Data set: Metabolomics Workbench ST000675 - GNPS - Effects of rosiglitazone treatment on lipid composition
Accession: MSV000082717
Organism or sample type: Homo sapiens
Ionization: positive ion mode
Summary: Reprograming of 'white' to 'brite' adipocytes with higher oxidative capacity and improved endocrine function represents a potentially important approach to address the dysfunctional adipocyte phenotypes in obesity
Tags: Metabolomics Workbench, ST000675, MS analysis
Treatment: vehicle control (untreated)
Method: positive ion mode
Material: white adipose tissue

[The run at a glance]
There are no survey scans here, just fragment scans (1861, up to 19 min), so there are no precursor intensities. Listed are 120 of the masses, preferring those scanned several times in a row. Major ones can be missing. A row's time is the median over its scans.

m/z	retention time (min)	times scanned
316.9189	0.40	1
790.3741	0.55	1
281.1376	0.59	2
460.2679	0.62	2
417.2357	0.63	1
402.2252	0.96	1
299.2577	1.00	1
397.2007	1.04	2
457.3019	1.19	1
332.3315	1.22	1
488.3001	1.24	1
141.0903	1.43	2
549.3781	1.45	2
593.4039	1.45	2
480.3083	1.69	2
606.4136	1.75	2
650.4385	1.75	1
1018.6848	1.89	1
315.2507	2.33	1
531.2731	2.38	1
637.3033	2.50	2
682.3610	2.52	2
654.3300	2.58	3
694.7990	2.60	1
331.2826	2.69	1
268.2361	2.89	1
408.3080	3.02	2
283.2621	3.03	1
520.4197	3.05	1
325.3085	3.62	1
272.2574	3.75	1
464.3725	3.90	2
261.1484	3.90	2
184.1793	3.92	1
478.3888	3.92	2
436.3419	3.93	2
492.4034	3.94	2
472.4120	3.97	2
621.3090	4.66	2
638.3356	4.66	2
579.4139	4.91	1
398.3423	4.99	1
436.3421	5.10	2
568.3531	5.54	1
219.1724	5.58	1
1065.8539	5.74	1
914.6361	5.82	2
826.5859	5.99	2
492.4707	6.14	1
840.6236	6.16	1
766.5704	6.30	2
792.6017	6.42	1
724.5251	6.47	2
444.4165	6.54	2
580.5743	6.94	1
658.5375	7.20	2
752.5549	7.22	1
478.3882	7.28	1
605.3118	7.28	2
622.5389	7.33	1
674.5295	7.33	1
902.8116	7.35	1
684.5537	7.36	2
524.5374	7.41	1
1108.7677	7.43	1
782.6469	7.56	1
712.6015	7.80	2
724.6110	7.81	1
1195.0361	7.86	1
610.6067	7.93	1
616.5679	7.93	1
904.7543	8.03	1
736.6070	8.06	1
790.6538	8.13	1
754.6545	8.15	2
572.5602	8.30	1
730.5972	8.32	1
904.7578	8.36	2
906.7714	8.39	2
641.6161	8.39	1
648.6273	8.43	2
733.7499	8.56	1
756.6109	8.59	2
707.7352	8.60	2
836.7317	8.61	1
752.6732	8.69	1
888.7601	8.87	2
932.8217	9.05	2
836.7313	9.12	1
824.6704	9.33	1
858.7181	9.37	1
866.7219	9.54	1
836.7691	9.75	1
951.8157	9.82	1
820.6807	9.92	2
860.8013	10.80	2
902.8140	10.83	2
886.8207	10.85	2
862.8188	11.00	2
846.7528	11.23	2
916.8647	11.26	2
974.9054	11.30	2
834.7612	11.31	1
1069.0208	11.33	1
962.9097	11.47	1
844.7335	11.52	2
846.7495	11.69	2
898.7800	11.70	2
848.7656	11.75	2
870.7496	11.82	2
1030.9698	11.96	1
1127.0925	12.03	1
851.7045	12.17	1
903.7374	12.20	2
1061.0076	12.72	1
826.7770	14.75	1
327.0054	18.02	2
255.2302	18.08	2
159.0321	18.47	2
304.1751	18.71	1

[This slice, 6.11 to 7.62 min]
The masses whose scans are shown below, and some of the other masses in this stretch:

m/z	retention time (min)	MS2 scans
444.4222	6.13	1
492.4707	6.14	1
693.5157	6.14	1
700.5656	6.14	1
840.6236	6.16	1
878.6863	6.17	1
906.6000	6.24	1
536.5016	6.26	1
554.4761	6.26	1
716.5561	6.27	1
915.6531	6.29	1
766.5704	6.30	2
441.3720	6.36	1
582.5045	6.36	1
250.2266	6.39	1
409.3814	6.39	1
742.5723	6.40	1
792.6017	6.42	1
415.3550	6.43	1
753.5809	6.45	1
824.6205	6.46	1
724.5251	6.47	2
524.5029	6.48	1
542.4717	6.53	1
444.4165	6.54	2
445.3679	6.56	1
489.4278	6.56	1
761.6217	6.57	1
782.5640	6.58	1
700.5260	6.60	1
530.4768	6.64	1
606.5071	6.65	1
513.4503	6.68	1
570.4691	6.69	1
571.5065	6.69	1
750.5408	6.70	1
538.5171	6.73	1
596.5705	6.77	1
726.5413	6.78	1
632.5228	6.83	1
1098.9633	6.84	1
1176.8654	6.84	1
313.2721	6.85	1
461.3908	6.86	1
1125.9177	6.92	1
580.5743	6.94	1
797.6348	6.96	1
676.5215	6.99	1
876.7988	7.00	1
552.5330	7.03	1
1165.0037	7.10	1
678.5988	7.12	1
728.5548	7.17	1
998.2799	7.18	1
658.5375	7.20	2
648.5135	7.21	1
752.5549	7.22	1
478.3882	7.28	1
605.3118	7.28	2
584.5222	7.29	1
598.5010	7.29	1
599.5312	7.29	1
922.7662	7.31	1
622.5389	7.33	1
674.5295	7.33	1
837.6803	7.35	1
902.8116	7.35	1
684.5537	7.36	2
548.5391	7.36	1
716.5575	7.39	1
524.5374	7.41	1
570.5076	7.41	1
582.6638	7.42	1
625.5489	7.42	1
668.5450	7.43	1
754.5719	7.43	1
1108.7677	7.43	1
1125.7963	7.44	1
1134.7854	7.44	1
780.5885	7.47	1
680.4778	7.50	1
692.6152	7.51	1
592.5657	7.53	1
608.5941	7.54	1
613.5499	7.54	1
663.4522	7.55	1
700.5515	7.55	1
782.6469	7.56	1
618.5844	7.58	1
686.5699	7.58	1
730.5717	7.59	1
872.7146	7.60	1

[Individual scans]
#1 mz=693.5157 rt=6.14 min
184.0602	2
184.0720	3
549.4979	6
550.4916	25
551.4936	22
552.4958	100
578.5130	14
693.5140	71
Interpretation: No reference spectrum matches. Candidate ion formulas, none certain: C36H74N2O8P+ 0.22. Mass differences fit C2H8NO4P to 552.4958.

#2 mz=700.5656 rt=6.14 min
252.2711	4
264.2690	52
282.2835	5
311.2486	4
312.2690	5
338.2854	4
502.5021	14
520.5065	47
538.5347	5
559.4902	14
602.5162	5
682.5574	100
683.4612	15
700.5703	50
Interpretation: Fragments are those of a hexosylceramide. Mass fits HexCer 18:1;O2/16:0, C40H77NO8, as [M+H]+.
Peak assignments:
264.2690 C18H34N+
312.2690 C22H34N+
520.5065 C34H66NO2+
538.5347 C38H68N+
559.4902 C33H67O6+
602.5162 C38H68NO4+
682.5574 C40H76NO7+ (loss of H2O)
700.5703 precursor

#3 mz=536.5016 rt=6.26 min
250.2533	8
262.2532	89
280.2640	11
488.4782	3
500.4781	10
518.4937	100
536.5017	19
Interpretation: C34H66NO3+; most likely C34H65NO3 as [M+H]+. No structure assigned. (p = 1.00).
Peak assignments:
250.2533 C17H32N+
262.2532 C18H32N+
280.2640 C18H34NO+
500.4781 C34H62NO+ (loss of 2 H2O)
518.4937 C34H64NO2+ (loss of H2O)
536.5017 precursor

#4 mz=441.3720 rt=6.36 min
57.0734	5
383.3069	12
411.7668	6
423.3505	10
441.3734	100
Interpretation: Ion formula probably C30H49O2+. This scan alone may not settle the call.

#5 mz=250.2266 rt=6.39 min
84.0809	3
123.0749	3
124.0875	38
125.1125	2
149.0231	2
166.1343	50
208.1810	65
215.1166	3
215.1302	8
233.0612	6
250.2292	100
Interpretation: C15H28N3+; most likely C15H27N3 as [M+H]+. No structure assigned. (p = 0.87).
Peak assignments:
124.0875 C6H10N3+
166.1343 C9H16N3+ (loss of C6H12)
208.1810 C12H22N3+ (loss of C3H6)
250.2292 precursor

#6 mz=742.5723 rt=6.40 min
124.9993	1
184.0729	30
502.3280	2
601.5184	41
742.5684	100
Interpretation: ether phosphatidylcholine; PC O-34:3; C42H80NO7P; [M+H]+. Sum composition; the individual chains are not resolved.
Peak assignments:
184.0729 C5H15NO4P+
601.5184 C39H69O4+
742.5684 precursor

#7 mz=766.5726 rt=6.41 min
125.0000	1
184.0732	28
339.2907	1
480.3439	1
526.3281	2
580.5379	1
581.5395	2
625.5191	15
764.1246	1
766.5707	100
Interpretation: [M+H]+ of PC O-36:5, C44H80NO7P (rule-based lipid annotation). Sum composition; the individual chains are not resolved.
Peak assignments:
184.0732 C5H15NO4P+
339.2907 C21H39O3+
526.3281 C28H49NO6P+
766.5707 precursor

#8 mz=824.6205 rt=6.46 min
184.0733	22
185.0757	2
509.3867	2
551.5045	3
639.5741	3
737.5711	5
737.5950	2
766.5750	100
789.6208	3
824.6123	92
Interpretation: Ion formula probably C47H87NO8P+.
Peak assignments:
184.0733 C5H15NO4P+
766.5750 C44H81NO7P+ (loss of C3H6O)
824.6123 precursor

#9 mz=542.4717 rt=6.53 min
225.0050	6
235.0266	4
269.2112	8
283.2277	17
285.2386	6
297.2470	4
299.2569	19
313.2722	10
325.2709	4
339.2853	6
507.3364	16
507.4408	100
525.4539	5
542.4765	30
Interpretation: Ion formula probably C32H64NO5+.
Peak assignments:
269.2112 C16H29O3+
283.2277 C17H31O3+
299.2569 C18H35O3+
313.2722 C19H37O3+
507.4408 C32H59O4+ (loss of H2O + NH3)
525.4539 C32H61O5+ (loss of NH3)
542.4765 precursor

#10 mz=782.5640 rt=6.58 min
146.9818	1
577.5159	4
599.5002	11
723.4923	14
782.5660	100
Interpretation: Likely the lipid PC 34:1 (C42H82NO8P, [M+Na]+). (p = 0.82).
Peak assignments:
146.9818 C2H5NaO4P+
723.4923 C39H73NaO8P+ (loss of C3H9N)
782.5660 precursor

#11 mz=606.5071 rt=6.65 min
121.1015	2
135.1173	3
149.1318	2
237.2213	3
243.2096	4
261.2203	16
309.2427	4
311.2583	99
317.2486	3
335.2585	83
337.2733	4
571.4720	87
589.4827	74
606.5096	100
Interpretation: diacylglycerol; DG 16:1_18:3; C37H64O5; [M+NH4]+. Chain lengths come from the fragments; sn-positions and double-bond positions are open.
Peak assignments:
243.2096 C18H27+
261.2203 C18H29O+
311.2583 C19H35O3+
335.2585 C21H35O3+
337.2733 C21H37O3+
571.4720 C37H63O4+ (loss of H2O + NH3)
589.4827 C37H65O5+ (loss of NH3)
606.5096 precursor

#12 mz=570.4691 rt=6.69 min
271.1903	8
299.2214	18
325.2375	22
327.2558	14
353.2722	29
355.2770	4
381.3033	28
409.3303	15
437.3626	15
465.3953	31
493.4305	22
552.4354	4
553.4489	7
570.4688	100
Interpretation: triacylglycerol; TG 30:1; C33H60O6; [M+NH4]+.
Peak assignments:
271.1903 C15H27O4+
299.2214 C17H31O4+
325.2375 C19H33O4+
409.3303 C25H45O4+
437.3626 C27H49O4+
465.3953 C29H53O4+
552.4354 C33H60O6+•
553.4489 C33H61O6+ (loss of NH3)
570.4688 precursor

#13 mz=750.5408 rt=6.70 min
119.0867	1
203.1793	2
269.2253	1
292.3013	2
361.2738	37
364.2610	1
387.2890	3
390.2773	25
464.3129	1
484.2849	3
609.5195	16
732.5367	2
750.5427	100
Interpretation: C43H77NO7P+; most likely C43H76NO7P as [M+H]+. No structure assigned. (p = 0.99).
Peak assignments:
203.1793 C15H23+
292.3013 C20H38N+
361.2738 C23H37O3+
387.2890 C25H39O3+
484.2849 C25H43NO6P+
732.5367 C43H75NO6P+ (loss of H2O)
750.5427 precursor

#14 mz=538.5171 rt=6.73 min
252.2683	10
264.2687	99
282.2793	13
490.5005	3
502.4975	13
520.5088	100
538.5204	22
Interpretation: Fragments are those of a ceramide. Mass fits Cer 18:1;O2/16:0, C34H67NO3, as [M+H]+.
Peak assignments:
252.2683 C17H34N+
264.2687 C18H34N+
282.2793 C18H36NO+
502.4975 C34H64NO+ (loss of 2 H2O)
520.5088 C34H66NO2+ (loss of H2O)
538.5204 precursor

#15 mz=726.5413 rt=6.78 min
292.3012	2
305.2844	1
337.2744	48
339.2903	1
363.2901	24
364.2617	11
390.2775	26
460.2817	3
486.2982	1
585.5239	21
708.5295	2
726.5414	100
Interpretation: [M+H]+ of PE O-36:4, C41H76NO7P. (p = 0.96).
Peak assignments:
337.2744 C21H37O3+
363.2901 C23H39O3+
460.2817 C23H43NO6P+
585.5239 C39H69O3+
708.5295 C41H75NO6P+ (loss of H2O)
726.5414 precursor

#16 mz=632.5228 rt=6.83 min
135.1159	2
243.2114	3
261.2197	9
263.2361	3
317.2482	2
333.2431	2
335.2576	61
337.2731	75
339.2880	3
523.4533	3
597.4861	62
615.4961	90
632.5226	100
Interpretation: Level 3: DG 18:2_18:3 | C39H66O5 | [M+NH4]+. Chain lengths come from the fragments; sn-positions and double-bond positions are open.
Peak assignments:
261.2197 C18H29O+
335.2576 C21H35O3+
337.2731 C21H37O3+
597.4861 C39H65O4+ (loss of H2O + NH3)
615.4961 C39H67O5+ (loss of NH3)
632.5226 precursor

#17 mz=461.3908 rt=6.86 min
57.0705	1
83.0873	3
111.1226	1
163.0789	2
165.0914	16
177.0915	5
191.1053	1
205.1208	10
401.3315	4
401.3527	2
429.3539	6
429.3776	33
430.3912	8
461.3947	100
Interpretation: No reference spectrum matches. Candidate ion formulas, none certain: C25H53N2O5+ 0.08.

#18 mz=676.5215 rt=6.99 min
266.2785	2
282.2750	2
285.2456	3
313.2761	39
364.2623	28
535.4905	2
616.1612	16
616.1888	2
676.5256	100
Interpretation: C37H75NO7P+; most likely C37H74NO7P as [M+H]+. No structure assigned. (p = 0.95). Likely class: Glycerophospholipids.
Peak assignments:
313.2761 C22H35N+•
676.5256 precursor

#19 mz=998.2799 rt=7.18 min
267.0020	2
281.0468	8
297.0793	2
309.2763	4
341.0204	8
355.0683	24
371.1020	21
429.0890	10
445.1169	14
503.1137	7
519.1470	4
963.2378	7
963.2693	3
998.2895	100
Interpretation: Reads as siloxane background ion. (p = 0.95)

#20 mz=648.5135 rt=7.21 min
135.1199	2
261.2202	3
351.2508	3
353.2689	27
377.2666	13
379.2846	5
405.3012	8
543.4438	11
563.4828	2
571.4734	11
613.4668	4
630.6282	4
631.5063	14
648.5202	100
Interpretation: Ion formula probably C39H70NO6+. This scan alone may not settle the call. (p = 0.72).
Peak assignments:
261.2202 C18H29O+
351.2508 C21H35O4+
353.2689 C21H37O4+
377.2666 C23H37O4+
379.2846 C23H39O4+
405.3012 C25H41O4+
571.4734 C37H63O4+ (loss of C2H7NO2)
648.5202 precursor

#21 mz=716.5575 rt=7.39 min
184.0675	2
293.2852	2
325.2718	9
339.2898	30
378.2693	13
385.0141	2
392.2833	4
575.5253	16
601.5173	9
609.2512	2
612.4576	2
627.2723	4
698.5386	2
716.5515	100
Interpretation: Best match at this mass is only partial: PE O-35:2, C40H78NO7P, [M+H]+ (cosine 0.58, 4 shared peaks). No confident formula.

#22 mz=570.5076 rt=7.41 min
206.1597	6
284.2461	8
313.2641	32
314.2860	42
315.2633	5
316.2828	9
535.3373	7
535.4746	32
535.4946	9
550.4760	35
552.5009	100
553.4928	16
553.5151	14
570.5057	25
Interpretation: A weak lead: Cer 34:1;O4, C34H67NO5, [M+H]+.

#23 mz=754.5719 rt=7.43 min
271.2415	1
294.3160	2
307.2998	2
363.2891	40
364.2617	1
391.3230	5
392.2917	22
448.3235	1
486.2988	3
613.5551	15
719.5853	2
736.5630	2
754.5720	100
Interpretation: A weak lead: PE O-38:4, C43H80NO7P, [M+H]+. (p = 0.60).
Peak assignments:
294.3160 C20H40N+
307.2998 C21H39O+
363.2891 C23H39O3+
486.2988 C25H45NO6P+
613.5551 C41H73O3+
736.5630 C43H79NO6P+ (loss of H2O)
754.5720 precursor

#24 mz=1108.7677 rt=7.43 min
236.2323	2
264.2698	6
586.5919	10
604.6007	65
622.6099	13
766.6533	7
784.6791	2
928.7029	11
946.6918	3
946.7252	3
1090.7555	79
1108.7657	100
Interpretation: C58H110NO18+; most likely C58H109NO18 as [M+H]+. No structure assigned. (p = 0.98). Likely class: Sphingolipids.
Candidates for C58H109NO18 [M+H]+, with the chance of each:
CCCCCCCCCCCCCC=CC(O)C(COC1OC(COC2OC(CO)C(OC3OC(CO)C(O)C(O)C3O)C(O)C2O)C(O)C(O)C1O)NC(=O)CCCCCCCCCCCCCCCCCCCCC, p=0.14
CCCCCCCCCCCCCC=CC(O)C(COC1OC(CO)C(OC2OC(CO)C(OC3OC(CO)C(O)C(O)C3O)C(O)C2O)C(O)C1O)NC(=O)CCCCCCCCCCCCCCCCCCCCC, p=0.09
CCCCCCCCCCCCCCCCCCCCCCCCCCCCCCCCCC=CC(O)C(COC1OC(CO)C(OC2OC(CO)C(OC3OC(CO)C(O)C(O)C3O)C(O)C2O)C(O)C1O)NC(C)=O, p=0.05
iGb3Cer d18:1/22:0, CCCCCCCCCCCCCC=CC(O)C(COC1OC(CO)C(OC2OC(CO)C(O)C(OC3OC(CO)C(O)C(O)C3O)C2O)C(O)C1O)NC(=O)CCCCCCCCCCCCCCCCCCCCC, p=0.04
none of these, p=0.68
Peak assignments:
264.2698 C18H34N+
622.6099 C40H80NO3+
766.6533 C46H88NO7+
928.7029 C52H98NO12+
946.7252 C52H100NO13+
1090.7555 C58H108NO17+ (loss of H2O)
1108.7657 precursor

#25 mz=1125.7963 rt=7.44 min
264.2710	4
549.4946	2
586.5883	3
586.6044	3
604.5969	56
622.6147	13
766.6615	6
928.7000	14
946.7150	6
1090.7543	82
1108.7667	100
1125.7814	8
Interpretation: Comes out with scan 24, and together they fit one molecule, C58H109NO18, as [M+H]+ there and [M+NH4]+ here. So this ion is probably C58H113N2O18+.
Candidates for C58H109NO18 [M+NH4]+, with the chance of each:
CCCCCCCCCCCCCC=CC(O)C(COC1OC(CO)C(OC2OC(CO)C(OC3OC(CO)C(O)C(O)C3O)C(O)C2O)C(O)C1O)NC(=O)CCCCCCCCCCCCCCCCCCCCC, p=0.07
iGb3Cer d18:0/22:1, CCCCCCCCC=CCCCCCCCCCCCC(=O)NC(COC1OC(CO)C(OC2OC(CO)C(O)C(OC3OC(CO)C(O)C(O)C3O)C2O)C(O)C1O)C(O)CCCCCCCCCCCCCCC, p=0.06
CCCCCCCCCCCCCC=CC(O)C(COC1OC(COC2OC(CO)C(OC3OC(CO)C(O)C(O)C3O)C(O)C2O)C(O)C(O)C1O)NC(=O)CCCCCCCCCCCCCCCCCCCCC, p=0.03
none of these, p=0.84
Peak assignments:
622.6147 C40H80NO3+
946.7150 C52H100NO13+
1090.7543 C58H108NO17+ (loss of H2O + NH3)
1108.7667 C58H110NO18+ (loss of NH3)

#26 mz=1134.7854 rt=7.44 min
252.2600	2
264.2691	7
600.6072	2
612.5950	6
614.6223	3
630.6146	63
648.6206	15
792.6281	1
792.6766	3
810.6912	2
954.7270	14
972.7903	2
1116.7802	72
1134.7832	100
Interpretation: C60H112NO18+; most likely C60H111NO18 as [M+H]+. No structure assigned. (p = 0.98). Likely class: Sphingolipids.
Candidates for C60H111NO18 [M+H]+, with the chance of each:
CCCCCCCCCC=CCCC=CC(O)C(COC1OC(CO)C(OC2OC(CO)C(OC3OC(CO)C(O)C(O)C3O)C(O)C2O)C(O)C1O)NC(=O)CCCCCCCCCCCCCCCCCCCCCCC, p=0.13
CCCCCCCCCCCCCCCCCCCCCCCCCCCCCC=CCCC=CC(O)C(COC1OC(CO)C(OC2OC(CO)C(OC3OC(CO)C(O)C(O)C3O)C(O)C2O)C(O)C1O)NC(=O)CCC, p=0.09
CCCC=CCCC=CC(O)C(COC1OC(CO)C(OC2OC(CO)C(OC3OC(CO)C(O)C(O)C3O)C(O)C2O)C(O)C1O)NC(=O)CCCCCCCCCCCCCCCCCCCCCCCCCCCCC, p=0.05
iGb3Cer d18:1/24:1, CCCCCCCCC=CCCCCCCCCCCCCCC(=O)NC(COC1OC(CO)C(OC2OC(CO)C(O)C(OC3OC(CO)C(O)C(O)C3O)C2O)C(O)C1O)C(O)C=CCCCCCCCCCCCCC, p=0.04
CCCCCCCCCCCCCCCCCCCCCCCCCCCCC=CCCC=CC(O)C(COC1OC(CO)C(OC2OC(CO)C(OC3OC(CO)C(O)C(O)C3O)C(O)C2O)C(O)C1O)NC(=O)CCCC, p=0.04
none of these, p=0.65
Peak assignments:
264.2691 C18H34N+
630.6146 C42H80NO2+
648.6206 C46H80O+•
954.7270 C54H100NO12+
1116.7802 C60H110NO17+ (loss of H2O)
1134.7832 precursor

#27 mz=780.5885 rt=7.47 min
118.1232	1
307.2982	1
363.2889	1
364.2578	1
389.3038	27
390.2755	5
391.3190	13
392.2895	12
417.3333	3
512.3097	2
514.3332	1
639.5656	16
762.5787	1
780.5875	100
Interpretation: A weak lead: PE O-40:5, C45H82NO7P, [M+H]+. (p = 0.50).
Peak assignments:
118.1232 C6H16NO+
307.2982 C21H39O+
363.2889 C23H39O3+
364.2578 C18H39NO4P+
389.3038 C25H41O3+
390.2755 C20H41NO4P+
391.3190 C25H43O3+
392.2895 C20H43NO4P+
417.3333 C27H45O3+
512.3097 C27H47NO6P+
762.5787 C45H81NO6P+ (loss of H2O)
780.5875 precursor

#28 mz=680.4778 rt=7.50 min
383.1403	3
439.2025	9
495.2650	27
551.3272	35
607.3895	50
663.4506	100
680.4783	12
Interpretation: Likely Tris(2,4-di-tert-butylphenyl)phosphate, CC(C)(C)c1ccc(OP(=O)(Oc2ccc(C(C)(C)C)cc2C(C)(C)C)Oc2ccc(C(C)(C)C)cc2C(C)(C)C)c(C(C)(C)C)c1 (C42H63O4P, [M+NH4]+). (p = 0.73).
Candidates for C42H63O4P [M+NH4]+, with the chance of each:
Tris(2,4-di-tert-butylphenyl)phosphate, CC(C)(C)c1ccc(OP(=O)(Oc2ccc(C(C)(C)C)cc2C(C)(C)C)Oc2ccc(C(C)(C)C)cc2C(C)(C)C)c(C(C)(C)C)c1, p=0.73
tris(3,5-ditert-butylphenyl) phosphate, CC(C)(C)c1cc(OP(=O)(Oc2cc(C(C)(C)C)cc(C(C)(C)C)c2)Oc2cc(C(C)(C)C)cc(C(C)(C)C)c2)cc(C(C)(C)C)c1, p=0.04
none of these, p=0.23
Peak assignments:
439.2025 C26H32O4P+
495.2650 C30H40O4P+
551.3272 C34H48O4P+
607.3895 C38H56O4P+ (loss of C4H11N)
663.4506 C42H64O4P+ (loss of NH3)
680.4783 precursor

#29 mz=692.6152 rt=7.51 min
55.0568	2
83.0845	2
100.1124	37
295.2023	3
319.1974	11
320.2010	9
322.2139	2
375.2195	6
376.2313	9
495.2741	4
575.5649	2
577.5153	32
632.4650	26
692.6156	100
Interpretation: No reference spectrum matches. No confident formula. Low-mass fragments fit 100.1124 C6H14N+, 83.0845 C6H11+.

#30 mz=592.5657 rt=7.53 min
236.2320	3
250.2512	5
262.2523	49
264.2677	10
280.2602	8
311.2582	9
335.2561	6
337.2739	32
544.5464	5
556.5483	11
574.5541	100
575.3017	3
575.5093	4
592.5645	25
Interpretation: A weak lead: Cer 38:2;O2, C38H73NO3, [M+H]+. (p = 0.57).
Peak assignments:
250.2512 C17H32N+
262.2523 C18H32N+
264.2677 C18H34N+
311.2582 C19H35O3+
337.2739 C21H37O3+
544.5464 C37H70NO+ (loss of CH4O2)
556.5483 C38H70NO+ (loss of 2 H2O)
574.5541 C38H72NO2+ (loss of H2O)
592.5645 precursor

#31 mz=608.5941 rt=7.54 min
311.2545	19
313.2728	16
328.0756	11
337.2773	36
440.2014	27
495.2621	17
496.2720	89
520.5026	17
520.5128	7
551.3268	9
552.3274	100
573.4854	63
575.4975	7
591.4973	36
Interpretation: Ion formula probably C39H78NO3+. Some main peaks are unassigned, so the spectrum may be mixed.

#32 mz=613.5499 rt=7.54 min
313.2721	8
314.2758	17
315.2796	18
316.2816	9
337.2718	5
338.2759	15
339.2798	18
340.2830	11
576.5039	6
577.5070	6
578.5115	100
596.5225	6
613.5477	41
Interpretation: Ion formula probably C36H73N2O5+. (p = 0.59).
Peak assignments:
313.2721 C19H37O3+
315.2796 C21H35N2+
340.2830 C20H38NO3+
578.5115 C36H68NO4+ (loss of H2O + NH3)
596.5225 C36H70NO5+ (loss of NH3)
613.5477 precursor

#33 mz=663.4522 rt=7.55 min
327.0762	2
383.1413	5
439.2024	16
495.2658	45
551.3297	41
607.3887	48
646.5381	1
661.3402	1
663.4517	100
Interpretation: Elutes with scan 28, and the two masses fit one molecule, C42H63O4P, as [M+NH4]+ there and [M+H]+ here. Putatively Tris(2,4-di-tert-butylphenyl)phosphate (C42H63O4P, [M+H]+): CC(C)(C)c1ccc(OP(=O)(Oc2ccc(C(C)(C)C)cc2C(C)(C)C)Oc2ccc(C(C)(C)C)cc2C(C)(C)C)c(C(C)(C)C)c1.
Peak assignments:
383.1413 C22H24O4P+
439.2024 C26H32O4P+
495.2658 C30H40O4P+
551.3297 C34H48O4P+
607.3887 C38H56O4P+ (loss of C4H8)
663.4517 precursor

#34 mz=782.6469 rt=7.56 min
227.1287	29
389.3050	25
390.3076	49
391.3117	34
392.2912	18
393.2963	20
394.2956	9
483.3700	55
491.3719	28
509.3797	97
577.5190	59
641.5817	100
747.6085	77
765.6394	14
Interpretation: Ion formula probably C46H88NO8+.
Peak assignments:
227.1287 C12H19O4+
389.3050 C25H41O3+
394.2956 C23H40NO4+
483.3700 C28H51O6+
509.3797 C30H53O6+
577.5190 C37H69O4+
641.5817 C43H77O3+
747.6085 C46H83O7+ (loss of H2O + NH3)

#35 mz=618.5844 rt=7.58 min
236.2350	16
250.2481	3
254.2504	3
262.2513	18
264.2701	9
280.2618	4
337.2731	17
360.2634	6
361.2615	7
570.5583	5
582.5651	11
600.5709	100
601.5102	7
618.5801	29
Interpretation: C40H76NO3+; most likely C40H75NO3 as [M+H]+. No structure assigned. This scan alone may not settle the call. (p = 0.72).
Peak assignments:
262.2513 C18H32N+
264.2701 C18H34N+
280.2618 C18H34NO+
337.2731 C21H37O3+
570.5583 C39H72NO+ (loss of CH4O2)
600.5709 C40H74NO2+ (loss of H2O)
618.5801 precursor

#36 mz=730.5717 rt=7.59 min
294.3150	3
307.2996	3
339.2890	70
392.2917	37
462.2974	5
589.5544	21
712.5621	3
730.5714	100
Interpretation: A weak lead: PE O-36:2, C41H80NO7P, [M+H]+. (p = 0.55).
Peak assignments:
294.3150 C20H40N+
307.2996 C21H39O+
339.2890 C21H39O3+
462.2974 C23H45NO6P+
589.5544 C39H73O3+
730.5714 precursor

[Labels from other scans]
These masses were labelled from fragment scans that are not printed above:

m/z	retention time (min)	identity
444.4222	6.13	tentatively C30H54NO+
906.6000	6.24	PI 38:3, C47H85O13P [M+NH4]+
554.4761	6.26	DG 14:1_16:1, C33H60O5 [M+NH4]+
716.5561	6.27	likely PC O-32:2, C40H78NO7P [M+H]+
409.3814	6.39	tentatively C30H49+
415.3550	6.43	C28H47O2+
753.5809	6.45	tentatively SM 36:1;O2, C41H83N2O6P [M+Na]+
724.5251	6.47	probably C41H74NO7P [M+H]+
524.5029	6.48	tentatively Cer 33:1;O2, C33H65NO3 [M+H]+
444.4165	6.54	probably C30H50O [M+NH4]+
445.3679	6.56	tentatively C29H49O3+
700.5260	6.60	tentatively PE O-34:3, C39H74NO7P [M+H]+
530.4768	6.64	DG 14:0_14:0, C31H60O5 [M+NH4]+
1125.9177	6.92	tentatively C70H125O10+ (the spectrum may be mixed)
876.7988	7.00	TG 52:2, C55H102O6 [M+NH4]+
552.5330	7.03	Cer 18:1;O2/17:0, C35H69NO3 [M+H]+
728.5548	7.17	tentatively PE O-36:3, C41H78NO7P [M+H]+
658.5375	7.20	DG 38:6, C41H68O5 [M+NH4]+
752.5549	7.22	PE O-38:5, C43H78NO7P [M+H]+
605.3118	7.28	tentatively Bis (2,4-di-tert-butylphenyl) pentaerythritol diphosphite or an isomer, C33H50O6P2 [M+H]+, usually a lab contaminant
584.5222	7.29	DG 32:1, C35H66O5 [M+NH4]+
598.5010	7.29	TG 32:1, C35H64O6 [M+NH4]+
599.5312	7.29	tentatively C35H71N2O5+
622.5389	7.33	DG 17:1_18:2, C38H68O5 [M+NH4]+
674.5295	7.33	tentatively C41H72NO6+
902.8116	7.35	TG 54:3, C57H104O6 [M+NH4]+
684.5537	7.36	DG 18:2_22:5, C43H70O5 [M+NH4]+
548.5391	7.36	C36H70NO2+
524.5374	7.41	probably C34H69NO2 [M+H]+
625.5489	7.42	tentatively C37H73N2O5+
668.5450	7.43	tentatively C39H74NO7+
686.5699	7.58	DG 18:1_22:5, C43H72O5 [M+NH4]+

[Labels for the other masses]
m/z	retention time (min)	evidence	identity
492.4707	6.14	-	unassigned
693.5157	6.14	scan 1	unassigned
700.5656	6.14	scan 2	HexCer 18:1;O2/16:0, C40H77NO8 [M+H]+
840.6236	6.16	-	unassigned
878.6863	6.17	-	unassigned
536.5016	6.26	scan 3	probably C34H65NO3 [M+H]+
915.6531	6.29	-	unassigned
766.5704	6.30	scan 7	PC O-36:5, C44H80NO7P [M+H]+
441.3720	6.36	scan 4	tentatively C30H49O2+
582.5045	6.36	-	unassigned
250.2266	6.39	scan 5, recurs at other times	probably C15H27N3 [M+H]+ (perhaps background, or a peak's tail)
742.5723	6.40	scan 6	PC O-34:3, C42H80NO7P [M+H]+
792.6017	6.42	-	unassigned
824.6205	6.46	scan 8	tentatively C47H87NO8P+
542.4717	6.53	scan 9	tentatively C32H64NO5+
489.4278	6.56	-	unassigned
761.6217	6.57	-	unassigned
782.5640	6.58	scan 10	likely PC 34:1, C42H82NO8P [M+Na]+
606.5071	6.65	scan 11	DG 16:1_18:3, C37H64O5 [M+NH4]+
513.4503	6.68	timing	probably [M+H]+ of the molecule that gives 530.4768 (DG 14:0_14:0)
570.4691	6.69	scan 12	TG 30:1, C33H60O6 [M+NH4]+
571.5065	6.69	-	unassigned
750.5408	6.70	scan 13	probably C43H76NO7P [M+H]+
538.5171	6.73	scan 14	Cer 18:1;O2/16:0, C34H67NO3 [M+H]+
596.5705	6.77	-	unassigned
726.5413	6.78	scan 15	PE O-36:4, C41H76NO7P [M+H]+
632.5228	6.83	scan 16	DG 18:2_18:3, C39H66O5 [M+NH4]+
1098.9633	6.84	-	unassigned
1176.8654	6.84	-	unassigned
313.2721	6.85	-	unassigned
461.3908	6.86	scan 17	unassigned
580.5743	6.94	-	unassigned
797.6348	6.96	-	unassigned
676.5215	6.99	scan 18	probably C37H74NO7P [M+H]+
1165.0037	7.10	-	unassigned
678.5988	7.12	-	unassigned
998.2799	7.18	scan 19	probably a siloxane background ion
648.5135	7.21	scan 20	tentatively C39H70NO6+
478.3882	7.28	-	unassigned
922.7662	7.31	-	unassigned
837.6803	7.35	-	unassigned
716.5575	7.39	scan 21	unassigned
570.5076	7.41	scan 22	tentatively Cer 34:1;O4, C34H67NO5 [M+H]+
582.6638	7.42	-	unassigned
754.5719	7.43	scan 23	tentatively PE O-38:4, C43H80NO7P [M+H]+
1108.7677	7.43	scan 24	probably C58H109NO18 [M+H]+
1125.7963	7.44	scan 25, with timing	probably [M+NH4]+ of the molecule that gives 1108.7677 (C58H109NO18)
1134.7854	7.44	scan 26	probably C60H111NO18 [M+H]+
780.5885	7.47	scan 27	tentatively PE O-40:5, C45H82NO7P [M+H]+
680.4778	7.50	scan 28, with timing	probably [M+NH4]+ of the molecule that gives 663.4522 (putatively Tris(2,4-di-tert-butylphenyl)phosphate), usually a lab contaminant
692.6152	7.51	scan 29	unassigned
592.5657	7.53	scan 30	tentatively Cer 38:2;O2, C38H73NO3 [M+H]+
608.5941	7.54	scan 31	tentatively C39H78NO3+ (the spectrum may be mixed)
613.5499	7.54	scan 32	tentatively C36H73N2O5+
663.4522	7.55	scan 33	putatively Tris(2,4-di-tert-butylphenyl)phosphate, C42H63O4P [M+H]+, usually a lab contaminant
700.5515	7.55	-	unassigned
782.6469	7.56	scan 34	tentatively C46H88NO8+
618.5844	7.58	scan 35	probably C40H75NO3 [M+H]+
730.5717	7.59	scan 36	tentatively PE O-36:2, C41H80NO7P [M+H]+
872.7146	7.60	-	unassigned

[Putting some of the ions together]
- At 6.64 min, 2 masses probably come from one molecule, DG 14:0_14:0 (C31H60O5): 530.4768 [M+NH4]+ and 513.4503 [M+H]+.
- At 7.43 min, 2 masses probably come from one molecule, C58H109NO18: 1108.7677 [M+H]+ and 1125.7963 [M+NH4]+.
- At 7.55 min, 2 masses probably come from one molecule, putatively Tris(2,4-di-tert-butylphenyl)phosphate (C42H63O4P), usually a lab contaminant: 663.4522 [M+H]+ and 680.4778 [M+NH4]+.